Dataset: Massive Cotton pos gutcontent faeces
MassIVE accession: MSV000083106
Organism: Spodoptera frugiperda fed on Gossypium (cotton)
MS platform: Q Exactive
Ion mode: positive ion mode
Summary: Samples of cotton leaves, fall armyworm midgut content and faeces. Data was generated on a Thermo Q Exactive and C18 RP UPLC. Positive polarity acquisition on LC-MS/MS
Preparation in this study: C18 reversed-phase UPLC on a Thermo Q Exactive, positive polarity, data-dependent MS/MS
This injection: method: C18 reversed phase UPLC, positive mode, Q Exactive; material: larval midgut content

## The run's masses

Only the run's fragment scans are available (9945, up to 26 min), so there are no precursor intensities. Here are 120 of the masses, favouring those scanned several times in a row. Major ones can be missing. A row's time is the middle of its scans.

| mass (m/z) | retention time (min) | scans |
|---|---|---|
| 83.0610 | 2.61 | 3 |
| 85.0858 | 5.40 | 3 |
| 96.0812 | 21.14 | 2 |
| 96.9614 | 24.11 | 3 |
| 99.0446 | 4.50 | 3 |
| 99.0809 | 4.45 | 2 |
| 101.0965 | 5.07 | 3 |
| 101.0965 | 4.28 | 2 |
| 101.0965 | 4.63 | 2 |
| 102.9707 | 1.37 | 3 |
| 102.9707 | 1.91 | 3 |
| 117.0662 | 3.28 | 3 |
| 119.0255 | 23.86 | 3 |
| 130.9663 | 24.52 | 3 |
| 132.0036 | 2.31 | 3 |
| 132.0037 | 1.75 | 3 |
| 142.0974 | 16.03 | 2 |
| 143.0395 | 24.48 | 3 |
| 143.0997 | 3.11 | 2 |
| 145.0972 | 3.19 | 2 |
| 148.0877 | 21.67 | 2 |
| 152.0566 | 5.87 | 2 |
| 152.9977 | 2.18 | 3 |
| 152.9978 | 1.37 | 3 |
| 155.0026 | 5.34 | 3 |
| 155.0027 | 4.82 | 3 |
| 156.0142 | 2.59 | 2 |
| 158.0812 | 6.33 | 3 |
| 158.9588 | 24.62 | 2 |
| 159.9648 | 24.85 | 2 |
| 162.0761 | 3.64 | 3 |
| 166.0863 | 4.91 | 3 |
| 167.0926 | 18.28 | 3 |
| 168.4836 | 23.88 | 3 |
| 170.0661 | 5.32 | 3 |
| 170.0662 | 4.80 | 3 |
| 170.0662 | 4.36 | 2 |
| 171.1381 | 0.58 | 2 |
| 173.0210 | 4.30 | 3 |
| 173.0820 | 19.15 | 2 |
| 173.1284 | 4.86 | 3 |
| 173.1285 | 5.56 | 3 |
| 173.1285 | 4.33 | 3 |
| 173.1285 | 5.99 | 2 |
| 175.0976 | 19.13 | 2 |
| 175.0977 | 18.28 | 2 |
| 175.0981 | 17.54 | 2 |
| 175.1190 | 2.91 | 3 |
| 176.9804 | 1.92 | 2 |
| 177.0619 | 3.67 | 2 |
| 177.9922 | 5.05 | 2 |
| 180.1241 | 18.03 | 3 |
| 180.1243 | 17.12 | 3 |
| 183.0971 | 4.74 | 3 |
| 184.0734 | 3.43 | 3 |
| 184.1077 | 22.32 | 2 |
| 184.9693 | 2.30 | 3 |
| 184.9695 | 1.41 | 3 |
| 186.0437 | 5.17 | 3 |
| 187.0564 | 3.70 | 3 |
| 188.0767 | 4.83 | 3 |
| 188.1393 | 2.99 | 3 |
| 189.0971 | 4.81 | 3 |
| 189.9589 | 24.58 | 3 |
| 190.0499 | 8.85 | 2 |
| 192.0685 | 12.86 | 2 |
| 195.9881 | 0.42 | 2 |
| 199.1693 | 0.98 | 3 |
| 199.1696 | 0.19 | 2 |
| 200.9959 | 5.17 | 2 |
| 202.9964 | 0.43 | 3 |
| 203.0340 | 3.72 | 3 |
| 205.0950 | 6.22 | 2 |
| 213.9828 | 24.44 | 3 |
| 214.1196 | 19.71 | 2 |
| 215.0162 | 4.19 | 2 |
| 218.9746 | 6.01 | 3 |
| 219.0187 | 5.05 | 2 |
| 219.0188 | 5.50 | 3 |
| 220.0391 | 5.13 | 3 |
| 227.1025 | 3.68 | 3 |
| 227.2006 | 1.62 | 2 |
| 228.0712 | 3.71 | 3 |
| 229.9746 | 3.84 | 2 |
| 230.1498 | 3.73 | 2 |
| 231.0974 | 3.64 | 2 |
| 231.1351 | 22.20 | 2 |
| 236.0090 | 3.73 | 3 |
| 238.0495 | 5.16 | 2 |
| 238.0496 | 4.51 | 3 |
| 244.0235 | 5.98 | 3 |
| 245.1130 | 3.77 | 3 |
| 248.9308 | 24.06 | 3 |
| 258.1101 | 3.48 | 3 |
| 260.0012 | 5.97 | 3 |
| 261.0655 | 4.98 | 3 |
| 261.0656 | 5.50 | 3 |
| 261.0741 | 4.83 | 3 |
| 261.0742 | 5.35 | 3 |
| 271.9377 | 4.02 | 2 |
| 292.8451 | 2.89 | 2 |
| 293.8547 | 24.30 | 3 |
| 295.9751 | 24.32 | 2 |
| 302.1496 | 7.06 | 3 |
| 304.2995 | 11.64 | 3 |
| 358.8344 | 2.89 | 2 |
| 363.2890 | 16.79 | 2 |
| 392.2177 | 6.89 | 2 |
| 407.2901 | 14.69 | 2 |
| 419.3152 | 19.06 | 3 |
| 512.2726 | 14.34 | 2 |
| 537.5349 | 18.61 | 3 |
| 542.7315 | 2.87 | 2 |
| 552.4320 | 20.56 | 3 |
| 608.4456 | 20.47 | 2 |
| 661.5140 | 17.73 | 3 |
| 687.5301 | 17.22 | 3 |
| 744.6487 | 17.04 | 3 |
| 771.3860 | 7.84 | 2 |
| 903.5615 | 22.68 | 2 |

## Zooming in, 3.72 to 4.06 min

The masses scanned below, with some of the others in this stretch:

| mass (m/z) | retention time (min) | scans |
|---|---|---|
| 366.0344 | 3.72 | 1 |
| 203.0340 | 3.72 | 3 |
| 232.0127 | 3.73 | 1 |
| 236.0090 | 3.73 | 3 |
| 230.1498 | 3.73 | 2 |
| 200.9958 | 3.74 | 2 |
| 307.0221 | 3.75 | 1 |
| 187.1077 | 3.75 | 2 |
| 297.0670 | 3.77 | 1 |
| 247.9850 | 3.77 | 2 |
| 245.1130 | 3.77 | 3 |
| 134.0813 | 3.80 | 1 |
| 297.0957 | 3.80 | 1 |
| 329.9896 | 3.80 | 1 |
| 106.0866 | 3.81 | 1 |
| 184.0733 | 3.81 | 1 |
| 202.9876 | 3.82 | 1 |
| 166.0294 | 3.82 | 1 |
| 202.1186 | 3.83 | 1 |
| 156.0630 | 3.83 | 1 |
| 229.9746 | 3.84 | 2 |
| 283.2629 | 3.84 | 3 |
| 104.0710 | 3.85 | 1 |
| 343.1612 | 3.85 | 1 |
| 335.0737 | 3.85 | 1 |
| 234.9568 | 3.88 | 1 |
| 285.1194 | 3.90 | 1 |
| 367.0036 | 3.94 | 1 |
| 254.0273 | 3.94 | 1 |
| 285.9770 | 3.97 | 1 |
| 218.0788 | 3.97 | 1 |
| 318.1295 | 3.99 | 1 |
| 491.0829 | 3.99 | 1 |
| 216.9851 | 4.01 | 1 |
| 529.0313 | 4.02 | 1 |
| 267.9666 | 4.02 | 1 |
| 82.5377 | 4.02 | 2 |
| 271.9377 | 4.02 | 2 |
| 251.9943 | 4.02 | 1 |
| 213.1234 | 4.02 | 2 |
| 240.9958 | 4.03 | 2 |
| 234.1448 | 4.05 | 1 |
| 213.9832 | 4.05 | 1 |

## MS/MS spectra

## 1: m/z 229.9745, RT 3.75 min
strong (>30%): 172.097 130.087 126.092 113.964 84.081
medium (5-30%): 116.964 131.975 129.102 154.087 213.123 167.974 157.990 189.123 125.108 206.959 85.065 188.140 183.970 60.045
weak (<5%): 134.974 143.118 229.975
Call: Reads as iron adduct ion (FeC6H8NO5+). Estimated probability 0.88.

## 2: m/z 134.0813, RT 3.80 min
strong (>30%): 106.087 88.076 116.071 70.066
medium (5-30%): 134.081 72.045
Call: [M+H]+, C5H11NO3, C(=O)N(CCO)CCO, N,N-Bis(2-hydroxyethyl)formamide [level 2].
Peak formulas, by exact mass: 70.066 C4H8N+ (loss of CH2O2 + H2O) | 72.045 C3H6NO+ (loss of C2H6O2) | 88.076 C4H10NO+ (loss of CH2O2) | 106.087 C4H12NO2+ (loss of CO) | 116.071 C5H10NO2+ (loss of H2O) | 134.081 precursor

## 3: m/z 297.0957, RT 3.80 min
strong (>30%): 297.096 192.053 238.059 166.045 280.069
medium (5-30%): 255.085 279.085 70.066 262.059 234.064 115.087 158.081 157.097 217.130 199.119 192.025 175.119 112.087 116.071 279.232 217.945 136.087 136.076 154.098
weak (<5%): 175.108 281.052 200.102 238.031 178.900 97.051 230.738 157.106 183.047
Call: C8H18N4O6P+; most likely C8H17N4O6P as [M+H]+. No structure assigned. Estimated probability 0.98. Class: Carboxylic acids and derivatives.
Possible structures for C8H17N4O6P [M+H]+ (probability): CC(=O)NC(CCCN=C(N)NP(=O)(O)O)C(=O)O (in silico) (20%) | not listed (80%)
Peak formulas, by exact mass: 70.066 C4H8N+ | 112.087 C5H10N3+ | 115.087 C5H11N2O+ | 116.071 C5H10NO2+ | 136.087 C7H10N3+ | 154.098 C7H12N3O+ | 157.097 C7H13N2O2+ | 158.081 C7H12NO3+ | 175.108 C7H15N2O3+ | 175.119 C6H15N4O2+ | 192.053 C5H11N3O3P+ | 199.119 C8H15N4O2+ (loss of H3PO4) | 217.130 C8H17N4O3+ (loss of HPO3) | 234.064 C7H13N3O4P+ (loss of CH5NO2) | 238.059 C6H13N3O5P+ (loss of C2H5NO) | 255.085 C6H16N4O5P+ (loss of C2H2O) | 262.059 C8H13N3O5P+ (loss of H2O + NH3) | 279.085 C8H16N4O5P+ (loss of H2O) | 280.069 C8H15N3O6P+ (loss of NH3) | 297.096 precursor

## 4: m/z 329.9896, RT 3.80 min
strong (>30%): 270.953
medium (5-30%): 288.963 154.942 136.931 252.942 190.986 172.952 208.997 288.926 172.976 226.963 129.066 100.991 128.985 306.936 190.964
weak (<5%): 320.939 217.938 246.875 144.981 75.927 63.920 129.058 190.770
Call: Reads as inorganic or metal-containing ion. Estimated probability 0.80.

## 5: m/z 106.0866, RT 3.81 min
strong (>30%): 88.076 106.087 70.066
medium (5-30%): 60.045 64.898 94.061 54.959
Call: Composition C4H12NO2+; not identified further. Estimated probability 1.00. Class: Organonitrogen compounds. May be an in-source fragment.
Peak formulas, by exact mass: 60.045 C2H6NO+ (loss of C2H6O) | 70.066 C4H8N+ (loss of 2 H2O) | 88.076 C4H10NO+ (loss of H2O) | 106.087 precursor

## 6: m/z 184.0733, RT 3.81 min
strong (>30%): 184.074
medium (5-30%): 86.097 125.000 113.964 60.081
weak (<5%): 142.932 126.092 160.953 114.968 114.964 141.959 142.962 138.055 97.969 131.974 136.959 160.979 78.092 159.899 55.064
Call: Composition C5H15NO4P+; not identified further. Estimated probability 0.99.
Peak formulas, by exact mass: 60.081 C3H10N+ | 86.097 C5H12N+ (loss of H3PO4) | 125.000 C2H6O4P+ (loss of C3H9N) | 184.074 precursor

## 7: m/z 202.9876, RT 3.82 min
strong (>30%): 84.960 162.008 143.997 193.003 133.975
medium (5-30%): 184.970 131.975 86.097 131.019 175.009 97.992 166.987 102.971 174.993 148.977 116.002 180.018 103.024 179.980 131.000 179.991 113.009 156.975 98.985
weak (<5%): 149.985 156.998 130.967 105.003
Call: Reads as calcium adduct ion (CaC6H3N4O2+). Estimated probability 0.58.

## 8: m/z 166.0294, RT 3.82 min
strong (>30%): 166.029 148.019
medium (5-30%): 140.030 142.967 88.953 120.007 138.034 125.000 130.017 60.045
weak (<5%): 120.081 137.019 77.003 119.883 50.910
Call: Losses from the precursor: H2O to 148.019. Small ions: 60.045 C2H6NO+.

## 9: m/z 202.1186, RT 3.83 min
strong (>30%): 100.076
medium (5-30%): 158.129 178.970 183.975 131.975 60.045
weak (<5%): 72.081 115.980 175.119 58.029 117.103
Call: Composition C8H16N3O3+; not identified further. Estimated probability 0.95.
Peak formulas, by exact mass: 60.045 C2H6NO+ | 72.081 C4H10N+ | 100.076 C5H10NO+ | 158.129 C7H16N3O+ (loss of CO2)

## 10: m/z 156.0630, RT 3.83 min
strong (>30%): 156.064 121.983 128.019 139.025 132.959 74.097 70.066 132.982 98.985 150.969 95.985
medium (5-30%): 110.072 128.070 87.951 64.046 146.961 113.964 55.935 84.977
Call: Comes out with scan 2, and together they fit one molecule, C5H11NO3, as [M+H]+ there and [M+Na]+ here. That would make the ion C5H11NNaO3+.

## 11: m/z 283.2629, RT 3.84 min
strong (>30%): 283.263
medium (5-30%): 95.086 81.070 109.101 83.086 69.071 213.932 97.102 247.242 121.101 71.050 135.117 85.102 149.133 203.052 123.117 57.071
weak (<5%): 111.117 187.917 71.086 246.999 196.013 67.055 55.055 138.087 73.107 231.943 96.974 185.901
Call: C18H35O2+; most likely C18H34O2 as [M+H]+. No structure assigned. Estimated probability 0.78.
Peak formulas, by exact mass: 55.055 C4H7+ | 57.071 C4H9+ | 67.055 C5H7+ | 69.071 C5H9+ | 71.050 C4H7O+ | 71.086 C5H11+ | 81.070 C6H9+ | 83.086 C6H11+ | 85.102 C6H13+ | 95.086 C7H11+ | 97.102 C7H13+ | 109.101 C8H13+ | 111.117 C8H15+ | 121.101 C9H13+ | 123.117 C9H15+ | 135.117 C10H15+ | 149.133 C11H17+ | 247.242 C18H31+ (loss of 2 H2O) | 283.263 precursor

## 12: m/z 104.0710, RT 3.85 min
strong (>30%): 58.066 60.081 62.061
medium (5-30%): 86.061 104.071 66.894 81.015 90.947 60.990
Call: Composition C4H10NO2+; not identified further. Estimated probability 1.00.
Peak formulas, by exact mass: 58.066 C3H8N+ (loss of CH2O2) | 60.081 C3H10N+ (loss of CO2) | 62.061 C2H8NO+ (loss of C2H2O) | 86.061 C4H8NO+ (loss of H2O) | 104.071 precursor

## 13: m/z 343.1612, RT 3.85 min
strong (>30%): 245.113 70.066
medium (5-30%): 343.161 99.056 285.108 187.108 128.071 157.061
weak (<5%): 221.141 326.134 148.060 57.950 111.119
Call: C14H23N4O6+; most likely C14H22N4O6 as [M+H]+. No structure assigned. Estimated probability 0.87.
Peak formulas, by exact mass: 70.066 C4H8N+ | 99.056 C4H7N2O+ | 128.071 C6H10NO2+ | 157.061 C6H9N2O3+ | 187.108 C8H15N2O3+ | 221.141 C11H17N4O+ | 245.113 C10H17N2O5+ (loss of C4H6N2O) | 285.108 C12H17N2O6+ (loss of C2H6N2) | 326.134 C14H20N3O6+ (loss of NH3) | 343.161 precursor

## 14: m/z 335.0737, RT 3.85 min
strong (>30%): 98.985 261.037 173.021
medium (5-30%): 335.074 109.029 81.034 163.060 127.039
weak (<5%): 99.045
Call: C9H20O11P+; most likely C9H19O11P as [M+H]+. No structure assigned. Estimated probability 1.00. Class: Glycerophospholipids.
Possible structures for C9H19O11P [M+H]+ (probability): Glycerylphosphoinositol, O=P(O)(OCC(O)CO)OC1C(O)C(O)C(O)C(O)C1O (39%) | O=P(O)(OCC(O)CO)OC1OC(CO)C(O)C(O)C1O (4%) | O=P(O)(OC(CO)CO)OC1C(O)C(O)C(O)C(O)C1O (in silico) (3%) | not listed (54%)
Peak formulas, by exact mass: 81.034 C5H5O+ | 98.985 H4O4P+ | 109.029 C6H5O2+ | 127.039 C6H7O3+ | 163.060 C6H11O5+ | 173.021 C3H10O6P+ | 261.037 C6H14O9P+ (loss of C3H6O2) | 335.074 precursor

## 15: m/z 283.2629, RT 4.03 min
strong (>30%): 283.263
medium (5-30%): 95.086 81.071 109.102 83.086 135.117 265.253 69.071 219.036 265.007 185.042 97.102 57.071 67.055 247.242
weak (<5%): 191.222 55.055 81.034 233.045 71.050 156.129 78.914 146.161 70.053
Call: C18H35O2+; most likely C18H34O2 as [M+H]+. No structure assigned. Estimated probability 0.71.
Peak formulas, by exact mass: 55.055 C4H7+ | 57.071 C4H9+ | 67.055 C5H7+ | 69.071 C5H9+ | 71.050 C4H7O+ | 81.034 C5H5O+ | 81.071 C6H9+ | 83.086 C6H11+ | 95.086 C7H11+ | 97.102 C7H13+ | 109.102 C8H13+ | 135.117 C10H15+ | 247.242 C18H31+ (loss of 2 H2O) | 265.253 C18H33O+ (loss of H2O) | 283.263 precursor

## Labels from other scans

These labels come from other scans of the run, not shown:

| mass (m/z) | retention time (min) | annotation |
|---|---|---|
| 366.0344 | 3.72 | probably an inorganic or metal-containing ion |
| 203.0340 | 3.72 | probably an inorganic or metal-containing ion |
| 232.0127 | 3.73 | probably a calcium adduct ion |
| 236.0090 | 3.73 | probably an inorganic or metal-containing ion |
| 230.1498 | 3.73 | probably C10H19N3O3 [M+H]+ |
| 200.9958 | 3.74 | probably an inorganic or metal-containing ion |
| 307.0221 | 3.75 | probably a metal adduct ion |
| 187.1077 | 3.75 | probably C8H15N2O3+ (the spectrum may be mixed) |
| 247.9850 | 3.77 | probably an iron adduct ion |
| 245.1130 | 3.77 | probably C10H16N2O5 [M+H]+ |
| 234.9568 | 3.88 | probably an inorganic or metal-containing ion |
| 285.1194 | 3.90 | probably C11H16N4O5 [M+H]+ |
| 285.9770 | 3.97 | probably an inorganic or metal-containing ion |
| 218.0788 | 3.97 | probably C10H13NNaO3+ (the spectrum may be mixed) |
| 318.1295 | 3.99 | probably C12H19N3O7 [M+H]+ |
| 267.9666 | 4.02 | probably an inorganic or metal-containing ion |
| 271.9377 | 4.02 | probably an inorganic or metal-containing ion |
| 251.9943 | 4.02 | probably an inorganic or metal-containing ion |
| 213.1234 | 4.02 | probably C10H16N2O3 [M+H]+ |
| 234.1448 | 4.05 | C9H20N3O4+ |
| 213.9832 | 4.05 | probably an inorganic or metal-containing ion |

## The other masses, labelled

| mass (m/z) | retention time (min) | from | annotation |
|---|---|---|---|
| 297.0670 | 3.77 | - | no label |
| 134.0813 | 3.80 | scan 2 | putatively N,N-Bis(2-hydroxyethyl)formamide, C5H11NO3 [M+H]+, usually a lab contaminant |
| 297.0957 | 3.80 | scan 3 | probably C8H17N4O6P [M+H]+ |
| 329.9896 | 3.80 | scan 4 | probably an inorganic or metal-containing ion |
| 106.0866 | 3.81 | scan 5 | C4H12NO2+ |
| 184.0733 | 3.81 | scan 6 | C5H15NO4P+ |
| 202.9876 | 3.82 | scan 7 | probably a calcium adduct ion |
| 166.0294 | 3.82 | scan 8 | no label |
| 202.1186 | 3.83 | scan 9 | C8H16N3O3+ |
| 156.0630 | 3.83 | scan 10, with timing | probably [M+Na]+ of the molecule that gives 134.0813 (putatively N,N-Bis(2-hydroxyethyl)formamide), usually a lab contaminant |
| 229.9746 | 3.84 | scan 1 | probably an iron adduct ion |
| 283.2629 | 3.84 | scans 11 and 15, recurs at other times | probably C18H34O2 [M+H]+ (perhaps background, or a peak's tail) |
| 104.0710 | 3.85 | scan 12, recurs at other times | C4H10NO2+ (perhaps background, or a peak's tail) |
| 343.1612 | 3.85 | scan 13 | probably C14H22N4O6 [M+H]+ |
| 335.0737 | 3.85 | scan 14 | probably C9H19O11P [M+H]+ |
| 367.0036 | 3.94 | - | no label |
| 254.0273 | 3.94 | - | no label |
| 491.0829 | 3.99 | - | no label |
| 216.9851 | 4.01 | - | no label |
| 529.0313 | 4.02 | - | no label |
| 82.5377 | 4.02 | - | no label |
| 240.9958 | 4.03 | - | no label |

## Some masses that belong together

- At 3.80 min, 2 masses probably come from one molecule, putatively N,N-Bis(2-hydroxyethyl)formamide (C5H11NO3), usually a lab contaminant: 134.0813 [M+H]+ and 156.0630 [M+Na]+.